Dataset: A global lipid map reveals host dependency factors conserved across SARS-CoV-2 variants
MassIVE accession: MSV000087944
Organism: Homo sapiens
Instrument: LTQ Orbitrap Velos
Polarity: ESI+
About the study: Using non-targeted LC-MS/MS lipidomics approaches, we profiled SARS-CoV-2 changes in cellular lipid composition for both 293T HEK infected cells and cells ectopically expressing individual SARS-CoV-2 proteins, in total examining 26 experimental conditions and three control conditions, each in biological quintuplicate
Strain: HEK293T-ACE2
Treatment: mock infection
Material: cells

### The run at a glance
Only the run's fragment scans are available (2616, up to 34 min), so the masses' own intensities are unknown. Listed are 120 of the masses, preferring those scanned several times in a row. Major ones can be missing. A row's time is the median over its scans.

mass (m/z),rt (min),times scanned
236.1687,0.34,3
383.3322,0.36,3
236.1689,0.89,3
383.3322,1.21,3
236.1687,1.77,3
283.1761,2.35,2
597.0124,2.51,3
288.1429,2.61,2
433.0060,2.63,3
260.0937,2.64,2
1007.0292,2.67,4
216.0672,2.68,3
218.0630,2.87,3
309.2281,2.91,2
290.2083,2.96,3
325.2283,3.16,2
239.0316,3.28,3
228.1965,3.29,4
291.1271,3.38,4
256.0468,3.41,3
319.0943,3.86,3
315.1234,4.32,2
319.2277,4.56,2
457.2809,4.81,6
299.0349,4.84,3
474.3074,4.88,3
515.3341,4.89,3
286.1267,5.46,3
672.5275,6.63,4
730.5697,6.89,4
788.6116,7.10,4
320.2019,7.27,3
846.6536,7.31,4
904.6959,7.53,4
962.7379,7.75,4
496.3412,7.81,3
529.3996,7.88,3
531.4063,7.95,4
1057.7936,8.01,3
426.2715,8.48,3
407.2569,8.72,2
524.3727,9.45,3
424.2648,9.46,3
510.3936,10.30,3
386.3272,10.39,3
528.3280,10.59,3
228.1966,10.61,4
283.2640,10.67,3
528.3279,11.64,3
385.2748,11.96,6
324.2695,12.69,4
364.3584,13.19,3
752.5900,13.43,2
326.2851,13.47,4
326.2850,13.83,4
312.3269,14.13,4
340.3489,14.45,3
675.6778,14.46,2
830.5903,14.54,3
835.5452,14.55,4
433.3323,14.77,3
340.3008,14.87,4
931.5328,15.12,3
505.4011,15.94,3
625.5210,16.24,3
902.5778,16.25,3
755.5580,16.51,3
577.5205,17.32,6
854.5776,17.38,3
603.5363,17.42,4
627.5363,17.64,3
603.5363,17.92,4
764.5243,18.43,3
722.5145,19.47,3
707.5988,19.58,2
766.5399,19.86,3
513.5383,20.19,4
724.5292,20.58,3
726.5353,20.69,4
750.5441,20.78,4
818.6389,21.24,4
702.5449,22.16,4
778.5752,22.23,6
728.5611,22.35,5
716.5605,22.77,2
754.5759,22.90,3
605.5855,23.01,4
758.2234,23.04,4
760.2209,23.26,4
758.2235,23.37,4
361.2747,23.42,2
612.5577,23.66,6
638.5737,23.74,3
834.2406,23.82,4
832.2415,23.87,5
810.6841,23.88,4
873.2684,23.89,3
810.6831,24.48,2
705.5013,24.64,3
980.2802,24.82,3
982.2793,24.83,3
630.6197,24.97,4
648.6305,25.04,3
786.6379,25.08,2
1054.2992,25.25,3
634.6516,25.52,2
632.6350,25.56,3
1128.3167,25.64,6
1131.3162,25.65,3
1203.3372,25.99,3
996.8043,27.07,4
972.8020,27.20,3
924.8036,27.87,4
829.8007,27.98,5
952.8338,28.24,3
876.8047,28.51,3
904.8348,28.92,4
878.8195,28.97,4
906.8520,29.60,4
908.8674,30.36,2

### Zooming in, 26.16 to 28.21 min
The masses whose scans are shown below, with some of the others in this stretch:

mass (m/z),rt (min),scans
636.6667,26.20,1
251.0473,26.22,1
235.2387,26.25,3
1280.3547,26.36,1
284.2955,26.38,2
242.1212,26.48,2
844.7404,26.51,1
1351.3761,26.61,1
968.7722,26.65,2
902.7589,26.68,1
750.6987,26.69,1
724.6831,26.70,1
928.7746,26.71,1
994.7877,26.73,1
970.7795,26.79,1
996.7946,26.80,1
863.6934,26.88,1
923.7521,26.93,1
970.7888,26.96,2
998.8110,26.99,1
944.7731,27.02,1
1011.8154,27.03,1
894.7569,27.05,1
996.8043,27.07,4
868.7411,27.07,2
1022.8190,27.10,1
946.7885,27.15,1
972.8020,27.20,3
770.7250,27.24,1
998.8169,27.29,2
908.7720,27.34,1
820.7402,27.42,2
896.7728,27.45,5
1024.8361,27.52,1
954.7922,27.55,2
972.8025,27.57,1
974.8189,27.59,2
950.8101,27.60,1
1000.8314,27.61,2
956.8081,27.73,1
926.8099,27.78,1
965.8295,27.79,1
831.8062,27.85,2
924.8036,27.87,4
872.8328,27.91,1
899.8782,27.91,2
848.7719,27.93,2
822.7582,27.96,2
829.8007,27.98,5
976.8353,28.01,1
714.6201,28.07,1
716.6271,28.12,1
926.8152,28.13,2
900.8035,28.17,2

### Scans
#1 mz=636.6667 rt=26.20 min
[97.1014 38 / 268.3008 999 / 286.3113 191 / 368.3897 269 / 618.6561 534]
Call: Tentatively N-[(2S,3R)-3-hydroxyoctadecan-2-yl]tetracosanamide, CCCCCCCCCCCCCCCCCCCCCCCC(=O)NC(C)C(O)CCCCCCCCCCCCCCC or a related isomer (C42H85NO2, [M+H]+).
Annotated peaks:
268.3008: C18H38N+
286.3113: C18H40NO+
368.3897: C24H50NO+
618.6561: C42H84NO+ (H2O lost)

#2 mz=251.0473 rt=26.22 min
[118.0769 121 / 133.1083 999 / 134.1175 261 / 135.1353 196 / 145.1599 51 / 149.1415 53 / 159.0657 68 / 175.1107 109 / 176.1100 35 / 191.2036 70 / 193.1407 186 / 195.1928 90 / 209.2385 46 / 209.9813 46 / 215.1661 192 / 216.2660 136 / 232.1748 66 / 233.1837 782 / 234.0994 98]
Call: Not annotated.

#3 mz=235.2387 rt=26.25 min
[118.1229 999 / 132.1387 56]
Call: Best ion formula, uncertain: C12H31N2O2+.
Annotated peaks:
118.1229: C6H16NO+
132.1387: C7H18NO+

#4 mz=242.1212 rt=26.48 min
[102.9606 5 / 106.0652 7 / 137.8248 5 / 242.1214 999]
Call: Best ion formula, uncertain: C12H20NO2S+.

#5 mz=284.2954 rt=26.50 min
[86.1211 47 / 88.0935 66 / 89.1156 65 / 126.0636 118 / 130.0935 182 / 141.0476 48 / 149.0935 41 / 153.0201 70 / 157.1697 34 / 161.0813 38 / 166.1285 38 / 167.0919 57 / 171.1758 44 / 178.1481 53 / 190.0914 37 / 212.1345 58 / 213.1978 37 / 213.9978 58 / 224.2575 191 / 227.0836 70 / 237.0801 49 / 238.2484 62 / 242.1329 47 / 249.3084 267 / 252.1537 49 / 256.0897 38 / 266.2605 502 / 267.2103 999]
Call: Best ion formula, uncertain: C18H38NO+. Some main peaks are unassigned, so the spectrum may be mixed.

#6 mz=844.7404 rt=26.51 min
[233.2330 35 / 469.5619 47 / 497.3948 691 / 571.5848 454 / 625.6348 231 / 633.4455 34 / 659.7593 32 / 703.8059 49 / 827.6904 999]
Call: Best ion formula, uncertain: C53H98NO6+. Some main peaks are unassigned, so the spectrum may be mixed.

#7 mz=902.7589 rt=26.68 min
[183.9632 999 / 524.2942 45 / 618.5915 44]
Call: Best ion formula, uncertain: C52H105NO8P+. This scan alone may not settle the call.

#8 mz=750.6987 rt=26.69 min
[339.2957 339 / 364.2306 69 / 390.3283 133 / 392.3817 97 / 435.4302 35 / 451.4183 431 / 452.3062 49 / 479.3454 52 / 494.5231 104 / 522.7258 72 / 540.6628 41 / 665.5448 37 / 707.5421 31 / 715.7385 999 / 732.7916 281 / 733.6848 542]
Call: Best ion formula, uncertain: C47H92NO5+. Some main peaks are unassigned, so the spectrum may be mixed.

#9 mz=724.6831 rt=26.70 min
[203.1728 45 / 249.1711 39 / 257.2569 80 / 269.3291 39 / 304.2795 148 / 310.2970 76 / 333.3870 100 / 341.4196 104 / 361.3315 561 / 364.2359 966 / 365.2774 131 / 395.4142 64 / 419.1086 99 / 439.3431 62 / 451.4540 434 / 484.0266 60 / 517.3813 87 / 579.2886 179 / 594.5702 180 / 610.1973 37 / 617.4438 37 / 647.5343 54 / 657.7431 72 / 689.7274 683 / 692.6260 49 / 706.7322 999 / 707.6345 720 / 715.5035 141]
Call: Best ion formula, uncertain: C45H90NO5+. Some main peaks are unassigned, so the spectrum may be mixed.

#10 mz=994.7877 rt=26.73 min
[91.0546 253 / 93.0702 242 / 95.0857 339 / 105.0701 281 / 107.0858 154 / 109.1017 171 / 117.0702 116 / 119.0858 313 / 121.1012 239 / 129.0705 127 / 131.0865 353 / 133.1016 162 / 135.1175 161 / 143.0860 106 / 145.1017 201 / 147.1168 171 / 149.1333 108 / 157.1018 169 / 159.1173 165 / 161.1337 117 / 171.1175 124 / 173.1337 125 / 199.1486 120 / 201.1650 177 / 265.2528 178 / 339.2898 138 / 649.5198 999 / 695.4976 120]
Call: Best ion formula, uncertain: C65H104NO6+.
Annotated peaks:
91.0546: C7H7+
93.0702: C7H9+
95.0857: C7H11+
105.0701: C8H9+
107.0858: C8H11+
109.1017: C8H13+
117.0702: C9H9+
119.0858: C9H11+
121.1012: C9H13+
129.0705: C10H9+
131.0865: C10H11+
133.1016: C10H13+
135.1175: C10H15+
143.0860: C11H11+
145.1017: C11H13+
147.1168: C11H15+
149.1333: C11H17+
157.1018: C12H13+
159.1173: C12H15+
161.1337: C12H17+
171.1175: C13H15+
173.1337: C13H17+
199.1486: C15H19+
201.1650: C15H21+
265.2528: C18H33O+
339.2898: C21H39O3+
649.5198: C43H69O4+

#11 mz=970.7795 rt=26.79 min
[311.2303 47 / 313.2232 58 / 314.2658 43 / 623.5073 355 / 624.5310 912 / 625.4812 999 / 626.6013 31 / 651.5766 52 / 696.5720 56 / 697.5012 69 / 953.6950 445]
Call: Best ion formula, uncertain: C63H102NO6+. What was isolated is the M+2 isotope of that ion.

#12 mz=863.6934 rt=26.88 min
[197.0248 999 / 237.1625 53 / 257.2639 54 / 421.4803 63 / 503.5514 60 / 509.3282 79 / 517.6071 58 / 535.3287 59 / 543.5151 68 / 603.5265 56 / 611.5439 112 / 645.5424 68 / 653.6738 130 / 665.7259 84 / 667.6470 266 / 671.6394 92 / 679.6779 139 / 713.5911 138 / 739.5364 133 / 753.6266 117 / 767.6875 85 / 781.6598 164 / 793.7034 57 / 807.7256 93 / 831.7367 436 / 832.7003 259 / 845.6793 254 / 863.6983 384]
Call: Best ion formula, uncertain: C59H91O4+.

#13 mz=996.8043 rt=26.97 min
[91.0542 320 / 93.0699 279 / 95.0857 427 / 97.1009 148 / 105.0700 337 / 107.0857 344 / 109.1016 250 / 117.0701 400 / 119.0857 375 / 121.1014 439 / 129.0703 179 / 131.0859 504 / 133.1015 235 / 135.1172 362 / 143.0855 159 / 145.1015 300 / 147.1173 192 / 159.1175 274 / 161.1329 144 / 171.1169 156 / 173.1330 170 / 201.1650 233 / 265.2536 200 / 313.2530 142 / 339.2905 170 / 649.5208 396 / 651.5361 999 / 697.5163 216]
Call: Best ion formula, uncertain: C65H106NO6+.
Annotated peaks:
91.0542: C7H7+
93.0699: C7H9+
95.0857: C7H11+
97.1009: C7H13+
105.0700: C8H9+
107.0857: C8H11+
109.1016: C8H13+
117.0701: C9H9+
119.0857: C9H11+
121.1014: C9H13+
129.0703: C10H9+
131.0859: C10H11+
133.1015: C10H13+
135.1172: C10H15+
143.0855: C11H11+
145.1015: C11H13+
147.1173: C11H15+
159.1175: C12H15+
161.1329: C12H17+
171.1169: C13H15+
173.1330: C13H17+
201.1650: C15H21+
265.2536: C18H33O+
313.2530: C22H33O+
339.2905: C21H39O3+
649.5208: C43H69O4+
651.5361: C43H71O4+

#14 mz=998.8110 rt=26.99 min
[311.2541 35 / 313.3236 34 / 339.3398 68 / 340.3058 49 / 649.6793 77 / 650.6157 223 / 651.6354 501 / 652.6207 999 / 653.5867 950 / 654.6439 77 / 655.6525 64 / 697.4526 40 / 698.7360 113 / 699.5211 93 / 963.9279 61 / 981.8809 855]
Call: Composition C65H106NO6+; not identified further. What was isolated is the M+2 isotope of that ion.

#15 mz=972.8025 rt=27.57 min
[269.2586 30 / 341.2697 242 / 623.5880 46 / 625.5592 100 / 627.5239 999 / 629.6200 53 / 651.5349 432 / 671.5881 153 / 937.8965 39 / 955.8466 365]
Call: Composition C63H106NO6+; not identified further.
Annotated peaks:
341.2697: C20H37O4+
625.5592: C42H73O3+
627.5239: C40H69NO4+•
651.5349: C43H71O4+
671.5881: C43H77NO4+•

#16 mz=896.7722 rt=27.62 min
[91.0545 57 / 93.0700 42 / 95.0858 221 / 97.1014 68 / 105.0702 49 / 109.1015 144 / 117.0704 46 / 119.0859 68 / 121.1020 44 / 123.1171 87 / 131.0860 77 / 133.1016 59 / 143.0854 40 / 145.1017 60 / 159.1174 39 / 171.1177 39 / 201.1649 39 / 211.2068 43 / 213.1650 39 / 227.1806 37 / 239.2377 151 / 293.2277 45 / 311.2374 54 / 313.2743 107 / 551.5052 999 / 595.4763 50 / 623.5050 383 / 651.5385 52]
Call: [M+NH4]+ of TG 54:6, C57H98O6 (rule-based lipid annotation). Sum composition; the individual chains are not resolved.
Annotated peaks:
91.0545: C7H7+
93.0700: C7H9+
95.0858: C7H11+
97.1014: C7H13+
105.0702: C8H9+
109.1015: C8H13+
117.0704: C9H9+
119.0859: C9H11+
121.1020: C9H13+
123.1171: C9H15+
131.0860: C10H11+
133.1016: C10H13+
145.1017: C11H13+
211.2068: C14H27O+
239.2377: C16H31O+
293.2277: C22H29+
311.2374: C22H31O+
313.2743: C19H37O3+
551.5052: C35H67O4+
595.4763: C39H63O4+
623.5050: C41H67O4+
651.5385: C43H71O4+

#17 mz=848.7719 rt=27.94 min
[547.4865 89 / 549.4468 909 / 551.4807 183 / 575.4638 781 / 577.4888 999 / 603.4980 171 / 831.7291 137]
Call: Best ion formula, uncertain: C53H102NO6+. Some main peaks are unassigned, so the spectrum may be mixed.

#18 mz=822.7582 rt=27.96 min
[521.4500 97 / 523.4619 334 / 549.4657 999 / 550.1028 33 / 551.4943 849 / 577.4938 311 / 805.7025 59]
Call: Composition C51H100NO6+; not identified further. This scan alone may not settle the call. Some main peaks are unassigned, so the spectrum may be mixed.

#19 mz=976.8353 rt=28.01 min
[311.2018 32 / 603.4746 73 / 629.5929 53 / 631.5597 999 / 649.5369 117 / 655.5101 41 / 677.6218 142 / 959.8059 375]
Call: Composition C63H110NO6+; not identified further.

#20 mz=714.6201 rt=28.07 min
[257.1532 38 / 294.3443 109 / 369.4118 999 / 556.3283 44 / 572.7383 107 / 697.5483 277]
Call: A weak lead: CE 22:6, C49H76O2, [M+NH4]+. This scan alone may not settle the call.
Annotated peaks:
369.4118: C25H53O+

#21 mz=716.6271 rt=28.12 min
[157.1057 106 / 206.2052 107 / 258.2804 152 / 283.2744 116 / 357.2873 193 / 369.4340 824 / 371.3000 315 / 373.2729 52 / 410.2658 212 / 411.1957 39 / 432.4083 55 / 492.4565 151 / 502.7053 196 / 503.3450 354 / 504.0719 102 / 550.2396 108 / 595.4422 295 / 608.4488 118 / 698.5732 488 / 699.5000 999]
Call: Best ion formula, uncertain: C49H80NO2+. What was isolated is the M+2 isotope of that ion.

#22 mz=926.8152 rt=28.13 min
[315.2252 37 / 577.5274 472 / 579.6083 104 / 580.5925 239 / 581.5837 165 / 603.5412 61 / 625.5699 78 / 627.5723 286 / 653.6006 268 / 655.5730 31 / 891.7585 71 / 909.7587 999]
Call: Composition C59H108NO6+; not identified further. This scan alone may not settle the call.

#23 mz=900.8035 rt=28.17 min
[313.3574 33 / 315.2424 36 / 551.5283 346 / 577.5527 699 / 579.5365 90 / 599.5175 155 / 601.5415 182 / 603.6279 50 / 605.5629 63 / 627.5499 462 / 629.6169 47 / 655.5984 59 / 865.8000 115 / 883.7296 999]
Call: Best ion formula, uncertain: C57H106NO6+.

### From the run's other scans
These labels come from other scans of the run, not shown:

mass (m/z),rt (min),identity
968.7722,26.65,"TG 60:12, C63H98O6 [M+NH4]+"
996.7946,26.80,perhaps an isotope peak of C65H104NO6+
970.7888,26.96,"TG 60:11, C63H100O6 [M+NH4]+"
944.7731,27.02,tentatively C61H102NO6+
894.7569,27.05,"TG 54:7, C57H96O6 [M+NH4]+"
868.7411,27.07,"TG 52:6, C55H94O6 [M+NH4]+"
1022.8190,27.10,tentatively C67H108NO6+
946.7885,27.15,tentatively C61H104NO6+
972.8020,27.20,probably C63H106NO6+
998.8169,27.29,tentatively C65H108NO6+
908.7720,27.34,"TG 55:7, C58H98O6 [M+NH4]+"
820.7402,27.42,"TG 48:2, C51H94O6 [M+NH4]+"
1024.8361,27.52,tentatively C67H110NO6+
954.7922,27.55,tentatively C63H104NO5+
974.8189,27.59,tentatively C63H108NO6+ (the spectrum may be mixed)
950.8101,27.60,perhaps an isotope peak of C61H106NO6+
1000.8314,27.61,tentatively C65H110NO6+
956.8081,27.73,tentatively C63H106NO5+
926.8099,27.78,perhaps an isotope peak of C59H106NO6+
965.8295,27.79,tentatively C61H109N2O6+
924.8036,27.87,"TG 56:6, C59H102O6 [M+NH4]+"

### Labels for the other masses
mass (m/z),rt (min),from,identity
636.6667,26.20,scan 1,"tentatively N-[(2S,3R)-3-hydroxyoctadecan-2-yl]tetracosanamide or an isomer, C42H85NO2 [M+H]+"
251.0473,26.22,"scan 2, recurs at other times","unknown (perhaps background, or a peak's tail)"
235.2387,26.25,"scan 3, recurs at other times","tentatively C12H31N2O2+ (perhaps background, or a peak's tail)"
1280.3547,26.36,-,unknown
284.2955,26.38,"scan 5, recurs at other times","tentatively C18H38NO+ (the spectrum may be mixed) (perhaps background, or a peak's tail)"
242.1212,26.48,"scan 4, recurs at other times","tentatively C12H20NO2S+ (perhaps background, or a peak's tail)"
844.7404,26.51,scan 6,tentatively C53H98NO6+ (the spectrum may be mixed)
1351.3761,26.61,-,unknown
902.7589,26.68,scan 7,tentatively C52H105NO8P+
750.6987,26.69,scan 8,tentatively C47H92NO5+ (the spectrum may be mixed)
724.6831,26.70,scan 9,tentatively C45H90NO5+ (the spectrum may be mixed)
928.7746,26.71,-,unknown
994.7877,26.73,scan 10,tentatively C65H104NO6+
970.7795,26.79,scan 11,perhaps an isotope peak of C63H102NO6+
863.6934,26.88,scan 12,tentatively C59H91O4+
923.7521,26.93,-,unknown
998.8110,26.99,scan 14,perhaps an isotope peak of C65H106NO6+
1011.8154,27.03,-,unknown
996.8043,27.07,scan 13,tentatively C65H106NO6+
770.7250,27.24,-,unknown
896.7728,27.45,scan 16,"TG 54:6, C57H98O6 [M+NH4]+"
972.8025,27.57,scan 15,C63H106NO6+
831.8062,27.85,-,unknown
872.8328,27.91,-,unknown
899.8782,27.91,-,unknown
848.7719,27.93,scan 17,tentatively C53H102NO6+ (the spectrum may be mixed)
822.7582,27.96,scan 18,probably C51H100NO6+ (the spectrum may be mixed)
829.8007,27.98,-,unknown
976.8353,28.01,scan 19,probably C63H110NO6+
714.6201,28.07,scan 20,"tentatively CE 22:6, C49H76O2 [M+NH4]+"
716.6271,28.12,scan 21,perhaps an isotope peak of C49H80NO2+
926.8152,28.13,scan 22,probably C59H108NO6+
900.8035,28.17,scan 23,tentatively C57H106NO6+